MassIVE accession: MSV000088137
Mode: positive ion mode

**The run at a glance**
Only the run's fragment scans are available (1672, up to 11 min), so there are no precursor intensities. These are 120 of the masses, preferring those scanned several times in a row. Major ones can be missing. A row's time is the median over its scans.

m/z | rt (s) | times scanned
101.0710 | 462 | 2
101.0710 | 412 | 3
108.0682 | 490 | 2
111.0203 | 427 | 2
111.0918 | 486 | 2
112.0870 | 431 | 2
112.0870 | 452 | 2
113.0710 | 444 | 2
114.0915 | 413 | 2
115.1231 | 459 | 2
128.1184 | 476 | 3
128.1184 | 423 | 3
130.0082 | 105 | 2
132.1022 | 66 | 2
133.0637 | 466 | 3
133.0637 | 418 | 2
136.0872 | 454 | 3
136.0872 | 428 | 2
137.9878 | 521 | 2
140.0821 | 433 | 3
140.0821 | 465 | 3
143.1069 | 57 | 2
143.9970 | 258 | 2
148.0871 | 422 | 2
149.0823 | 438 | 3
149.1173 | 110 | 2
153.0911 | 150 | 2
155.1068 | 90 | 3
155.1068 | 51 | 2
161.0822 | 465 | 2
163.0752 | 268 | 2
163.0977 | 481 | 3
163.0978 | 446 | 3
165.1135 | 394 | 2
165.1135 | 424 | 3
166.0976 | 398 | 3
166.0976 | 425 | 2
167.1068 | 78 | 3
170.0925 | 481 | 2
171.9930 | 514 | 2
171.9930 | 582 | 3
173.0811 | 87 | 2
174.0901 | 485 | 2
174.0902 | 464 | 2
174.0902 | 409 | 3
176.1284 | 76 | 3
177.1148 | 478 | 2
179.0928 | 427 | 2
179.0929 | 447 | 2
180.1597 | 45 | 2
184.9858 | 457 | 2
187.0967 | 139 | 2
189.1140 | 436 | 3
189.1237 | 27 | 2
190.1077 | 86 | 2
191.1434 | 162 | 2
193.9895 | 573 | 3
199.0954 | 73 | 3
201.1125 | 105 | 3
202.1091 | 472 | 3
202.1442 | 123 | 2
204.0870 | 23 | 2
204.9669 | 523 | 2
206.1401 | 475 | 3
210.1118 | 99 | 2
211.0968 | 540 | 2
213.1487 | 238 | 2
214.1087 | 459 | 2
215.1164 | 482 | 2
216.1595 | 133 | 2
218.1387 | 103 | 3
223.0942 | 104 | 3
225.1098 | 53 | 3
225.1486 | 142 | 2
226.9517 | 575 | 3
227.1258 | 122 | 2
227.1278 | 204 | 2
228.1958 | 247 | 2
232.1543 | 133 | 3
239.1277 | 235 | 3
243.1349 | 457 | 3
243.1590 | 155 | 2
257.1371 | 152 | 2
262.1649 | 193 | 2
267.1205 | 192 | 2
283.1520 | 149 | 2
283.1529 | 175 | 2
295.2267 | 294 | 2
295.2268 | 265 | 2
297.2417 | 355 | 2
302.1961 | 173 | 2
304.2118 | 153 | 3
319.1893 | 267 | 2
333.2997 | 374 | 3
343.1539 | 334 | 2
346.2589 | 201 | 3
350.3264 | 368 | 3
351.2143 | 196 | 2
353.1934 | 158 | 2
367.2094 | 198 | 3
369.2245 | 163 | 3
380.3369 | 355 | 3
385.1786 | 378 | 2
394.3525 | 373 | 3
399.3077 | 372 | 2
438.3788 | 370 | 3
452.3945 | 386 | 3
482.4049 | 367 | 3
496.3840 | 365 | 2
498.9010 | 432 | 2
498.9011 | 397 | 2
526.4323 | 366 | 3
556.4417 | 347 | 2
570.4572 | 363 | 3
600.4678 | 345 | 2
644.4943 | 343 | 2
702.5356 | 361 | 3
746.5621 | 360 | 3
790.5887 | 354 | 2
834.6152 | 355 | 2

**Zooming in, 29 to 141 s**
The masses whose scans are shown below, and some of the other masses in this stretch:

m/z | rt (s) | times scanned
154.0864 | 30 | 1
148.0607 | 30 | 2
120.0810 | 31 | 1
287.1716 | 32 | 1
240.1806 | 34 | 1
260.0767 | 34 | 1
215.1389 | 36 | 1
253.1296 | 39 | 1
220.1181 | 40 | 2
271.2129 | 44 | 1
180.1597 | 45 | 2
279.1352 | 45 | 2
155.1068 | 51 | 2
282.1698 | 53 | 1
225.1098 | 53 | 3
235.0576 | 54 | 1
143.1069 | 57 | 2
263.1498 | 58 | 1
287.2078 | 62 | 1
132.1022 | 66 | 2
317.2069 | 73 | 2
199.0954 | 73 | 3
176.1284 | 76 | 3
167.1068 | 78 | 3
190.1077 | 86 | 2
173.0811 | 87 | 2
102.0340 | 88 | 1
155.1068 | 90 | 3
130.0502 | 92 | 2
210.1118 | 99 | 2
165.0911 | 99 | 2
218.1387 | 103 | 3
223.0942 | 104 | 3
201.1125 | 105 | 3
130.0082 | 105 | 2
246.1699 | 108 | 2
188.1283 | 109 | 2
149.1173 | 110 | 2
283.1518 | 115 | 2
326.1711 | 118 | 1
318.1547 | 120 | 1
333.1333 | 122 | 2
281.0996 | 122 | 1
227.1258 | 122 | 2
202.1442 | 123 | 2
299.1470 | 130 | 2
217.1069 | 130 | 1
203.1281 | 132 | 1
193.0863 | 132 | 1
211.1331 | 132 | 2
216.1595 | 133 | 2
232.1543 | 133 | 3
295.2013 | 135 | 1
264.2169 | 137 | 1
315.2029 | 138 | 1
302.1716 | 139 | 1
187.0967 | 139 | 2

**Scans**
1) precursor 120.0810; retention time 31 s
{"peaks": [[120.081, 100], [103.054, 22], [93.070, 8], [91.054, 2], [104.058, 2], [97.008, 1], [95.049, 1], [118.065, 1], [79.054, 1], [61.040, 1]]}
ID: The ion is C8H10N+.
Assigned peaks: 120.081: C8H10N+ precursor; 103.054: C8H7+ (NH3 lost); 93.070: C7H9+ (HCN lost); 91.054: C7H7+ (CH3N lost)

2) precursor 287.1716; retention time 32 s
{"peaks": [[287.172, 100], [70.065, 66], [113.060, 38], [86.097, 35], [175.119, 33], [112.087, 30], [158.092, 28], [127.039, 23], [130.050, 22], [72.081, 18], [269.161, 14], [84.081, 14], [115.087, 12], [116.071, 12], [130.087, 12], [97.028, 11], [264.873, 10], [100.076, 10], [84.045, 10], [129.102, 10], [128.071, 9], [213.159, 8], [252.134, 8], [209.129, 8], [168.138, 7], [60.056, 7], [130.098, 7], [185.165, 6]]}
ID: Likely formula C12H22N4O4 ([M+H]+, ion C12H23N4O4+).
Structure candidates for C12H22N4O4 [M+H]+, most likely first: CC(=O)CCCC(=O)NC(CCCNC(=N)N)C(=O)O (in silico) (0.12); CCC(=O)CCC(=O)NC(CCCNC(=N)N)C(=O)O (in silico) (0.03); not listed (0.85)
Assigned peaks: 287.172: C12H23N4O4+ precursor; 269.161: C12H21N4O3+ (H2O lost); 252.134: C12H18N3O3+ (H2O + NH3 lost); 213.159: C11H21N2O2+ (CH2N2O2 lost); 209.129: C11H17N2O2+ (CH6N2O2 lost); 185.165: C10H21N2O+ (C2H2N2O3 lost); 175.119: C6H15N4O2+ (C6H8O2 lost); 168.138: C10H18NO+ (C2H5N3O3 lost); 158.092: C6H12N3O2+ (C6H11NO2 lost); 130.098: C5H12N3O+ (C7H11NO3 lost); 130.087: C6H12NO2+ (C6H11N3O2 lost); 130.050: C5H8NO3+ (C7H15N3O lost); 129.102: C6H13N2O+ (C6H10N2O3 lost); 128.071: C6H10NO2+ (C6H13N3O2 lost); 127.039: C6H7O3+ (C6H16N4O lost); 116.071: C5H10NO2+ (C7H13N3O2 lost); 115.087: C5H11N2O+ (C7H12N2O3 lost); 113.060: C6H9O2+ (C6H14N4O2 lost); 112.087: C5H10N3+ (C7H13NO4 lost); 100.076: C5H10NO+ (C7H13N3O3 lost); 97.028: C5H5O2+ (C7H18N4O2 lost); 86.097: C5H12N+; 84.081: C5H10N+; 84.045: C4H6NO+; 72.081: C4H10N+; 70.065: C4H8N+

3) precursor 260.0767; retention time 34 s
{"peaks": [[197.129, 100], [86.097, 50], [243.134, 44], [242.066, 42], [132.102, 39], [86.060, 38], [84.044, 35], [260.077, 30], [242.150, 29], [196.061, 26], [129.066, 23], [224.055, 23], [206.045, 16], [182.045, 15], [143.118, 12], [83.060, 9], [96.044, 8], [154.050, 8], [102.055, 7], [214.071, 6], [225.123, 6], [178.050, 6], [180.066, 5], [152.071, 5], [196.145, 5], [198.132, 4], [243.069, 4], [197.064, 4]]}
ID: Losses from the precursor: H2O to 242.066, 2 H2O to 224.055, CH2O2 + H2O to 196.061, C6H8O6 to 84.044. By mass alone: 154.050 C7H8NO3+, 129.066 C5H9N2O2+, 102.055 C4H8NO2+, 96.044 C5H6NO+, 86.097 C5H12N+, 86.060 C4H8NO+, 84.044 C4H6NO+, 83.060 C4H7N2+. Possible markers: 86.097 (leucine or isoleucine immonium), 84.044 (glutamate or glutamine fragment). Formula: undetermined. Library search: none.

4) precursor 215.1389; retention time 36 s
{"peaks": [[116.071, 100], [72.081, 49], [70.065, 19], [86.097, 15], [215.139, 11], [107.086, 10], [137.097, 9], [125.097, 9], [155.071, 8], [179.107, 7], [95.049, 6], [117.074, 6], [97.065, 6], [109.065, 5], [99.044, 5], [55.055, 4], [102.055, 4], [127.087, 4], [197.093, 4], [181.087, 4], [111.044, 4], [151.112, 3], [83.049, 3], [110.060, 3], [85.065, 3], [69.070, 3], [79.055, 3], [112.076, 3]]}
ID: Likely formula C10H18N2O3 ([M+H]+, ion C10H19N2O3+).
Assigned peaks: 215.139: C10H19N2O3+ precursor; 155.071: C8H11O3+ (C2H8N2 lost); 137.097: C9H13O+ (CH6N2O2 lost); 127.087: C6H11N2O+ (C4H8O2 lost); 125.097: C8H13O+ (C2H6N2O2 lost); 116.071: C5H10NO2+ (C5H9NO lost); 109.065: C7H9O+ (C3H10N2O2 lost); 107.086: C8H11+ (C2H8N2O3 lost); 102.055: C4H8NO2+ (C6H11NO lost); 99.044: C5H7O2+ (C5H12N2O lost); 97.065: C6H9O+ (C4H10N2O2 lost); 95.049: C6H7O+ (C4H12N2O2 lost); 86.097: C5H12N+ (C5H7NO3 lost); 72.081: C4H10N+ (C6H9NO3 lost); 70.065: C4H8N+ (C6H11NO3 lost); 55.055: C4H7+ (C6H12N2O3 lost)

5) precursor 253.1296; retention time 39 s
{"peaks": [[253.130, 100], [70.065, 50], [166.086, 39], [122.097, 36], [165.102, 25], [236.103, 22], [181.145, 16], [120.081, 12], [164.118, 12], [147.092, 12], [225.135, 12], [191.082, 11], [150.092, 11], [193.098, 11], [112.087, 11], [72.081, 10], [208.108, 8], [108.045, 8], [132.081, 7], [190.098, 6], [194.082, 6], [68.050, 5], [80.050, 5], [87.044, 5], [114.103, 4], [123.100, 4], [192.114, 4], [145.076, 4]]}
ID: Likely formula C11H16N4O3 ([M+H]+, ion C11H17N4O3+).
Assigned peaks: 253.130: C11H17N4O3+ precursor; 236.103: C11H14N3O3+ (NH3 lost); 225.135: C10H17N4O2+ (CO lost); 208.108: C10H14N3O2+ (CH3NO lost); 194.082: C10H12NO3+ (CH5N3 lost); 193.098: C10H13N2O2+ (CH4N2O lost); 192.114: C10H14N3O+ (CH3NO2 lost); 191.082: C10H11N2O2+ (CH6N2O lost); 190.098: C10H12N3O+ (CH5NO2 lost); 181.145: C9H17N4+ (C2O3 lost); 166.086: C9H12NO2+ (C2H5N3O lost); 165.102: C9H13N2O+ (C2H4N2O2 lost); 164.118: C9H14N3+ (C2H3NO3 lost); 150.092: C9H12NO+ (C2H5N3O2 lost); 147.092: C9H11N2+ (C2H6N2O3 lost); 145.076: C9H9N2+ (C2H8N2O3 lost); 132.081: C9H10N+ (C2H7N3O3 lost); 122.097: C8H12N+ (C3H5N3O3 lost); 120.081: C8H10N+ (C3H7N3O3 lost); 114.103: C5H12N3+ (C6H5NO3 lost); 112.087: C5H10N3+ (C6H7NO3 lost); 108.045: C6H6NO+ (C5H11N3O2 lost); 87.044: C4H7O2+ (C7H10N4O lost); 80.050: C5H6N+ (C6H11N3O3 lost); 72.081: C4H10N+ (C7H7N3O3 lost); 70.065: C4H8N+ (C7H9N3O3 lost); 68.050: C4H6N+ (C7H11N3O3 lost)

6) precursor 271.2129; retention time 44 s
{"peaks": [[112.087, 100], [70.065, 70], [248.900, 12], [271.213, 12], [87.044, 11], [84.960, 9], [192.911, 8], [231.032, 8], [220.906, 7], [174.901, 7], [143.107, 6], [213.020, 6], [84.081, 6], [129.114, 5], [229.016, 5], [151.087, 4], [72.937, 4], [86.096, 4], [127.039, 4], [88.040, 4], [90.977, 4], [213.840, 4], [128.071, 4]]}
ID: By mass alone: 129.114 C5H13N4+, 112.087 C5H10N3+, 84.081 C5H10N+, 70.065 C4H8N+. Possible markers: 70.065 (proline immonium). Ranked ion formulas (unconfirmed): C13H27N4O2+, score 0.29. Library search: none.

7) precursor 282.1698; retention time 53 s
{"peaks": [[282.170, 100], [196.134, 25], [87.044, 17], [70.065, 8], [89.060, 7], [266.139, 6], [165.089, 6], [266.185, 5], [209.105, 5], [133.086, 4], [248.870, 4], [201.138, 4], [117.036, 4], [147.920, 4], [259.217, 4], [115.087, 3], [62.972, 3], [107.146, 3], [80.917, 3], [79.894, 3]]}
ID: Ion formula probably C15H24NO4+.
Assigned peaks: 282.170: C15H24NO4+ precursor; 266.139: C14H20NO4+ (CH4 lost); 209.105: C11H15NO3+•; 196.134: C11H18NO2+ (C4H6O2 lost); 87.044: C4H7O2+ (C11H17NO2 lost); 70.065: C4H8N+

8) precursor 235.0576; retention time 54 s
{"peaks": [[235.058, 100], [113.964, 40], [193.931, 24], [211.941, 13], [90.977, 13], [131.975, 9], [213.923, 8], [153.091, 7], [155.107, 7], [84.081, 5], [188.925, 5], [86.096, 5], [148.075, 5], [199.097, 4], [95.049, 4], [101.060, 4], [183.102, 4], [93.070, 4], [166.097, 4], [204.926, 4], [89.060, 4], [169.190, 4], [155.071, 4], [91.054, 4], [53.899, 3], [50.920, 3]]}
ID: Reads as inorganic or metal-containing ion. This scan alone may not settle the call.

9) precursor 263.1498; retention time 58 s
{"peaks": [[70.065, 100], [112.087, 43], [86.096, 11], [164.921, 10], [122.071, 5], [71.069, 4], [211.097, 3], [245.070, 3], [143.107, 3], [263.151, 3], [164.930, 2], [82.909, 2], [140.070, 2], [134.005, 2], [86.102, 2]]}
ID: By mass alone: 112.087 C5H10N3+, 86.096 C5H12N+, 70.065 C4H8N+. Possible markers: 70.065 (proline immonium). Ranked ion formulas (unconfirmed): C13H19N4O2+, score 0.42. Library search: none.

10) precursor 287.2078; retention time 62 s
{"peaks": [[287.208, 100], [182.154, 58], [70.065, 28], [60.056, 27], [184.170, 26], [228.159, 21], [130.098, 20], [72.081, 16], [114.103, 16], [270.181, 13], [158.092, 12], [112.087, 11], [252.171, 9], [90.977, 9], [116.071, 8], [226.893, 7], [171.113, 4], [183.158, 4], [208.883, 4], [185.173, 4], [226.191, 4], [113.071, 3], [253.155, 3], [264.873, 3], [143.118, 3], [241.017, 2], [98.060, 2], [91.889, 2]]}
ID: Likely formula C13H26N4O3 ([M+H]+, ion C13H27N4O3+). Class: Carboxylic acids and derivatives.
Assigned peaks: 287.208: C13H27N4O3+ precursor; 270.181: C13H24N3O3+ (NH3 lost); 252.171: C13H22N3O2+ (H2O + NH3 lost); 228.159: C12H22NO3+ (CH5N3 lost); 226.191: C12H24N3O+ (CH3NO2 lost); 184.170: C11H22NO+ (C2H5N3O2 lost); 182.154: C11H20NO+ (C2H7N3O2 lost); 171.113: C8H15N2O2+ (C5H12N2O lost); 158.092: C6H12N3O2+ (C7H15NO lost); 143.118: C7H15N2O+ (C6H12N2O2 lost); 130.098: C5H12N3O+ (C8H15NO2 lost); 116.071: C5H10NO2+ (C8H17N3O lost); 114.103: C5H12N3+ (C8H15NO3 lost); 113.071: C5H9N2O+ (C8H18N2O2 lost); 112.087: C5H10N3+ (C8H17NO3 lost); 98.060: C5H8NO+ (C8H19N3O2 lost); 72.081: C4H10N+; 70.065: C4H8N+

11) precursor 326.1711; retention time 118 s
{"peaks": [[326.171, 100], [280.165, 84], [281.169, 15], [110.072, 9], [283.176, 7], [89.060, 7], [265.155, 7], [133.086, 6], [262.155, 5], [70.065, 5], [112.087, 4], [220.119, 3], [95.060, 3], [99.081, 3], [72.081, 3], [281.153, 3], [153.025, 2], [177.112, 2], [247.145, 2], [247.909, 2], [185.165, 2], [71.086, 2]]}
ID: Likely formula C15H23N3O5 ([M+H]+, ion C15H24N3O5+).
Structure candidates for C15H23N3O5 [M+H]+, most likely first: O=C(O)CCCCCCCC(=O)NC(Cc1cnc[nH]1)C(=O)O (in silico) (0.20); not listed (0.80)
Assigned peaks: 326.171: C15H24N3O5+ precursor; 280.165: C14H22N3O3+ (CH2O2 lost); 265.155: C14H21N2O3+ (CH3NO2 lost); 262.155: C14H20N3O2+ (CH2O2 + H2O lost); 220.119: C9H18NO5+ (C6H6N2 lost); 133.086: C6H13O3+ (C9H11N3O2 lost); 112.087: C5H10N3+; 110.072: C5H8N3+; 89.060: C4H9O2+; 70.065: C4H8N+

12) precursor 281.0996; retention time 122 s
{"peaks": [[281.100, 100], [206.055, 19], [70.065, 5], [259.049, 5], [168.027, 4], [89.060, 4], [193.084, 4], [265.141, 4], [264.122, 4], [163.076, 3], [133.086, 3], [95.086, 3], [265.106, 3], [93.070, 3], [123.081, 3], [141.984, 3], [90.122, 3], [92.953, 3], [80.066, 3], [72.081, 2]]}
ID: By mass alone: 133.086 C6H13O3+, 123.081 C8H11O+, 95.086 C7H11+, 93.070 C7H9+, 89.060 C4H9O2+, 72.081 C4H10N+, 70.065 C4H8N+. Possible markers: 133.086 (polyethylene glycol unit), 89.060 (polyethylene glycol unit), 70.065 (proline immonium). Formula: undetermined. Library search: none.

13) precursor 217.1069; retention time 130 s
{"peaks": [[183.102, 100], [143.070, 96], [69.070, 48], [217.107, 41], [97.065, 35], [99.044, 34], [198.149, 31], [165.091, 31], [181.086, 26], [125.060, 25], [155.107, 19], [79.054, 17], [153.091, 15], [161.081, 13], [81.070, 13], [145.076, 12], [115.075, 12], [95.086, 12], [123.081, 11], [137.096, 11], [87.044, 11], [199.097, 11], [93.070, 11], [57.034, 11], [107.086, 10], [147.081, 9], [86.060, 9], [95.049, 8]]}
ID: The ion is C10H17O5+.
Assigned peaks: 217.107: C10H17O5+ precursor; 199.097: C10H15O4+ (H2O lost); 181.086: C10H13O3+ (2 H2O lost); 161.081: C7H13O4+ (C3H4O lost); 155.107: C9H15O2+ (CH2O3 lost); 153.091: C9H13O2+ (CH2O2 + H2O lost); 143.070: C7H11O3+ (C3H6O2 lost); 137.096: C9H13O+ (CH4O4 lost); 125.060: C7H9O2+ (C3H8O3 lost); 123.081: C8H11O+ (C2H6O4 lost); 115.075: C6H11O2+ (C4H6O3 lost); 107.086: C8H11+ (C2H6O5 lost); 99.044: C5H7O2+ (C5H10O3 lost); 97.065: C6H9O+ (C4H8O4 lost); 95.086: C7H11+ (C3H6O5 lost); 95.049: C6H7O+ (C4H10O4 lost); 93.070: C7H9+ (C3H8O5 lost); 87.044: C4H7O2+ (C6H10O3 lost); 81.070: C6H9+ (C4H8O5 lost); 79.054: C6H7+ (C4H10O5 lost); 69.070: C5H9+ (C5H8O5 lost); 57.034: C3H5O+ (C7H12O4 lost)

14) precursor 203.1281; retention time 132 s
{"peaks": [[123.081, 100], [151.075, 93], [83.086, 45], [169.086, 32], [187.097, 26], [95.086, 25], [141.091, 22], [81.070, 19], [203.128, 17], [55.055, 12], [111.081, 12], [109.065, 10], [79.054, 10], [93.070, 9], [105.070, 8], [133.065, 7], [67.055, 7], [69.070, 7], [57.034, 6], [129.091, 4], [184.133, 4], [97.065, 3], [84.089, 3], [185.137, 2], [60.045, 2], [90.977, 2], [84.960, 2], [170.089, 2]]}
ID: The ion is C10H19O4+.
Assigned peaks: 203.128: C10H19O4+ precursor; 187.097: C9H15O4+ (CH4 lost); 169.086: C9H13O3+; 151.075: C9H11O2+; 141.091: C8H13O2+ (C2H6O2 lost); 133.065: C9H9O+; 129.091: C7H13O2+ (C3H6O2 lost); 123.081: C8H11O+; 111.081: C7H11O+ (C3H8O3 lost); 109.065: C7H9O+; 105.070: C8H9+; 95.086: C7H11+ (C3H8O4 lost); 93.070: C7H9+; 83.086: C6H11+ (C4H8O4 lost); 81.070: C6H9+ (C4H10O4 lost); 79.054: C6H7+; 69.070: C5H9+ (C5H10O4 lost); 67.055: C5H7+ (C5H12O4 lost); 57.034: C3H5O+ (C7H14O3 lost); 55.055: C4H7+ (C6H12O4 lost)

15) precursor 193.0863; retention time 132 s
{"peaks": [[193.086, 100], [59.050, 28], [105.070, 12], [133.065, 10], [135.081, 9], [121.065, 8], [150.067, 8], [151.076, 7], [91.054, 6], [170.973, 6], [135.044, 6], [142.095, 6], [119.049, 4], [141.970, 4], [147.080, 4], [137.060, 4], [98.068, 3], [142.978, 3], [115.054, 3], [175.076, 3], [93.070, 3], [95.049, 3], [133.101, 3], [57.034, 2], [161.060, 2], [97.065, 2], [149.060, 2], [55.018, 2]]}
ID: The ion is C11H13O3+.
Assigned peaks: 193.086: C11H13O3+ precursor; 175.076: C11H11O2+ (H2O lost); 161.060: C10H9O2+ (CH4O lost); 151.076: C9H11O2+ (C2H2O lost); 150.067: C9H10O2+•; 149.060: C9H9O2+ (C2H4O lost); 147.080: C10H11O+ (CH2O2 lost); 137.060: C8H9O2+ (C3H4O lost); 135.081: C9H11O+ (C2H2O2 lost); 135.044: C8H7O2+ (C3H6O lost); 133.065: C9H9O+ (C2H4O2 lost); 121.065: C8H9O+ (C3H4O2 lost); 119.049: C8H7O+ (C3H6O2 lost); 115.054: C9H7+ (C2H6O3 lost); 105.070: C8H9+ (C3H4O3 lost); 97.065: C6H9O+ (C5H4O2 lost); 95.049: C6H7O+ (C5H6O2 lost); 93.070: C7H9+ (C4H4O3 lost); 91.054: C7H7+ (C4H6O3 lost); 59.050: C3H7O+ (C8H6O2 lost); 57.034: C3H5O+ (C8H8O2 lost); 55.018: C3H3O+ (C8H10O2 lost)

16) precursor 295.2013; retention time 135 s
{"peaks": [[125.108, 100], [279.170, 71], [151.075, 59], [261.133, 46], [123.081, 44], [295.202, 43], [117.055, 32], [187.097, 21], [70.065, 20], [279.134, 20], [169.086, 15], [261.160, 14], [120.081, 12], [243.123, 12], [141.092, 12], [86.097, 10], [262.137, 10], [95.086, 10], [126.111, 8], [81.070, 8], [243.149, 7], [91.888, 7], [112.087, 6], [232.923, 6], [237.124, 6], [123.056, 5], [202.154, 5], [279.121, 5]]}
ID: Ion formula probably C16H27N2O3+.
Assigned peaks: 295.202: C16H27N2O3+ precursor; 279.170: C15H23N2O3+ (CH4 lost); 261.160: C15H21N2O2+; 243.149: C15H19N2O+; 237.124: C12H17N2O3+ (C4H10 lost); 169.086: C9H13O3+ (C7H14N2 lost); 151.075: C9H11O2+ (C7H16N2O lost); 141.092: C8H13O2+ (C8H14N2O lost); 125.108: C7H13N2+ (C9H14O3 lost); 123.081: C8H11O+ (C8H16N2O2 lost); 123.056: C6H7N2O+ (C10H20O2 lost); 120.081: C8H10N+ (C8H17NO3 lost); 117.055: C5H9O3+ (C11H18N2 lost); 95.086: C7H11+; 86.097: C5H12N+; 81.070: C6H9+; 70.065: C4H8N+

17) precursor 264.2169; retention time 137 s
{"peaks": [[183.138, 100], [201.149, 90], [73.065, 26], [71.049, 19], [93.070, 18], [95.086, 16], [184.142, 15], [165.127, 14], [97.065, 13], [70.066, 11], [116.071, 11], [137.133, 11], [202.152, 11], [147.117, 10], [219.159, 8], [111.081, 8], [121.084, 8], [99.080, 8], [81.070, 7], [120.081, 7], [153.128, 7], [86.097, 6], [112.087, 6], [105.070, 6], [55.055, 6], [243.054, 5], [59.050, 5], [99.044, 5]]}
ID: The ion is C13H30NO4+.
Assigned peaks: 219.159: C11H23O4+ (C2H7N lost); 201.149: C11H21O3+; 183.138: C11H19O2+; 165.127: C11H17O+; 153.128: C10H17O+; 147.117: C11H15+; 137.133: C10H17+; 111.081: C7H11O+; 105.070: C8H9+; 99.080: C6H11O+; 99.044: C5H7O2+; 97.065: C6H9O+; 95.086: C7H11+; 93.070: C7H9+; 81.070: C6H9+; 73.065: C4H9O+ (C9H21NO3 lost); 71.049: C4H7O+; 59.050: C3H7O+; 55.055: C4H7+

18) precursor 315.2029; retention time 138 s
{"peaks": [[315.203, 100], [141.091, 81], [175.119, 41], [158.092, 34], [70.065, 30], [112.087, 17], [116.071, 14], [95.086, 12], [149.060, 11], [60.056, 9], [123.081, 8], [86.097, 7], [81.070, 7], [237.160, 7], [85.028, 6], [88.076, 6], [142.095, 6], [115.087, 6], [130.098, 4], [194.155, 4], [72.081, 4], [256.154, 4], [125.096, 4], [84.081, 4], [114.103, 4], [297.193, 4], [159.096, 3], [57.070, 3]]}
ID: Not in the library, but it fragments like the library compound (CCCC=CC(=O)NC(CCCNC(=N)N)C(=O)O) offset by +44.0262 = +C2H4O. (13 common, 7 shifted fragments) Ion C14H27N4O4+, neutral C14H26N4O4. The formula is firmer than the structure.
Assigned peaks: 315.203: C14H27N4O4+ precursor; 297.193: C14H25N4O3+ (H2O lost); 256.154: C13H22NO4+ (CH5N3 lost); 237.160: C13H21N2O2+ (CH6N2O2 lost); 175.119: C6H15N4O2+ (C8H12O2 lost); 158.092: C6H12N3O2+ (C8H15NO2 lost); 141.091: C8H13O2+ (C6H14N4O2 lost); 130.098: C5H12N3O+ (C9H15NO3 lost); 123.081: C8H11O+ (C6H16N4O3 lost); 116.071: C5H10NO2+ (C9H17N3O2 lost); 115.087: C5H11N2O+; 114.103: C5H12N3+; 112.087: C5H10N3+; 86.097: C5H12N+; 84.081: C5H10N+; 72.081: C4H10N+; 70.065: C4H8N+

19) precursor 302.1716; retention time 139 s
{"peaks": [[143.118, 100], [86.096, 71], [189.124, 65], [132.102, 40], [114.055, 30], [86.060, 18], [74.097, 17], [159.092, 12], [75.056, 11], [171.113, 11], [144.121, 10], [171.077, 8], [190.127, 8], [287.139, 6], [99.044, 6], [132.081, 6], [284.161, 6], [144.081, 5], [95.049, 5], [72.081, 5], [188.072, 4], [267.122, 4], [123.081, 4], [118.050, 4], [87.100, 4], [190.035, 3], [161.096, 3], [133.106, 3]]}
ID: Ion formula probably C13H24N3O5+. This scan alone may not settle the call.
Assigned peaks: 284.161: C13H22N3O4+ (H2O lost); 189.124: C8H17N2O3+ (C5H7NO2 lost); 171.113: C8H15N2O2+ (C5H9NO3 lost); 171.077: C7H11N2O3+ (C6H13NO2 lost); 159.092: C10H11N2+; 144.081: C10H10N+; 143.118: C7H15N2O+ (C6H9NO4 lost); 132.102: C6H14NO2+ (C7H10N2O3 lost); 132.081: C9H10N+; 114.055: C5H8NO2+ (C8H16N2O3 lost); 99.044: C5H7O2+; 95.049: C6H7O+; 86.096: C5H12N+; 86.060: C4H8NO+; 75.056: C2H7N2O+; 74.097: C4H12N+; 72.081: C4H10N+

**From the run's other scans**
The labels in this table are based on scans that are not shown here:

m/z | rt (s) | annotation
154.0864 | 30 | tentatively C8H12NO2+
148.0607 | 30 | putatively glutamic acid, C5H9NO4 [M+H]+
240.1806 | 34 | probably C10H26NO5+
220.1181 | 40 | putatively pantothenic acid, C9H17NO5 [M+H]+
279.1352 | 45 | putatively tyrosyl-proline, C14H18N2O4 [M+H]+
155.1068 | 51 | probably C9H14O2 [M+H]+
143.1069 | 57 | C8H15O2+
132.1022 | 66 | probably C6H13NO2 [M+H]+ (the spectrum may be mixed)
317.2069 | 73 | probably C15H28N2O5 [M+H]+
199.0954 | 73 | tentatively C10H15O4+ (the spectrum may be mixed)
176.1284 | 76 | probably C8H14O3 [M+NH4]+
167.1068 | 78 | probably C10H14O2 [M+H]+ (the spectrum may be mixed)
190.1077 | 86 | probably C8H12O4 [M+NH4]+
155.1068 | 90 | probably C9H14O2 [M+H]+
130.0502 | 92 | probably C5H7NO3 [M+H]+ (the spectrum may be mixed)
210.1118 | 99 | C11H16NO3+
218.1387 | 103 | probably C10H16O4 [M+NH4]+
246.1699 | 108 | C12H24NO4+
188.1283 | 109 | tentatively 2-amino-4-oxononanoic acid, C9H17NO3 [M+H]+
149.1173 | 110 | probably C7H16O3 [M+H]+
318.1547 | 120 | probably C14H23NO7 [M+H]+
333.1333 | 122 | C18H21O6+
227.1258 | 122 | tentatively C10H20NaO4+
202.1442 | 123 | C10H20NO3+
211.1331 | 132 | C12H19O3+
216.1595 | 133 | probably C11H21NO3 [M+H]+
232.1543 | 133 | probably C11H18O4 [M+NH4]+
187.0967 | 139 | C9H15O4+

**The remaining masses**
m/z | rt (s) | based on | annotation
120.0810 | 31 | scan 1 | C8H10N+
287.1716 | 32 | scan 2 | probably C12H22N4O4 [M+H]+
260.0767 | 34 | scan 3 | unknown
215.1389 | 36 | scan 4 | probably C10H18N2O3 [M+H]+
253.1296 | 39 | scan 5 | probably C11H16N4O3 [M+H]+
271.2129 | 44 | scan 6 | unknown
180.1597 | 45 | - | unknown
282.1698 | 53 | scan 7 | tentatively C15H24NO4+
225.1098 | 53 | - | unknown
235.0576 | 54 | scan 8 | probably an inorganic or metal-containing ion
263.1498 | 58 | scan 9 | unknown
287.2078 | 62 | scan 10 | probably C13H26N4O3 [M+H]+
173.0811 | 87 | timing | probably [M+H]+ of the molecule that gives 190.1077 (C8H12O4)
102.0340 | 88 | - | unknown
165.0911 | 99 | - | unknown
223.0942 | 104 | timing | probably [M+Na]+ of the molecule that gives 218.1387 (C10H16O4)
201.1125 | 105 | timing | probably [M+H]+ of the molecule that gives 218.1387 (C10H16O4)
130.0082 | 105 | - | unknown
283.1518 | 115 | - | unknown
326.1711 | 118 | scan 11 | probably C15H23N3O5 [M+H]+
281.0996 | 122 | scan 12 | unknown
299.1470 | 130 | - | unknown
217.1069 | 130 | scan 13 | C10H17O5+
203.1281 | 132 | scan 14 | C10H19O4+
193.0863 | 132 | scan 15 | C11H13O3+
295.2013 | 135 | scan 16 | tentatively C16H27N2O3+
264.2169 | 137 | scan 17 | C13H30NO4+
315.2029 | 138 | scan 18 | C14H27N4O4+
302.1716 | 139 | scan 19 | tentatively C13H24N3O5+

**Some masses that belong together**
- At 86 s, 2 masses probably come from one molecule, C8H12O4: 190.1077 [M+NH4]+ and 173.0811 [M+H]+.
- At 103 s, 3 masses probably come from one molecule, C10H16O4: 218.1387 [M+NH4]+, 201.1125 [M+H]+ and 223.0942 [M+Na]+.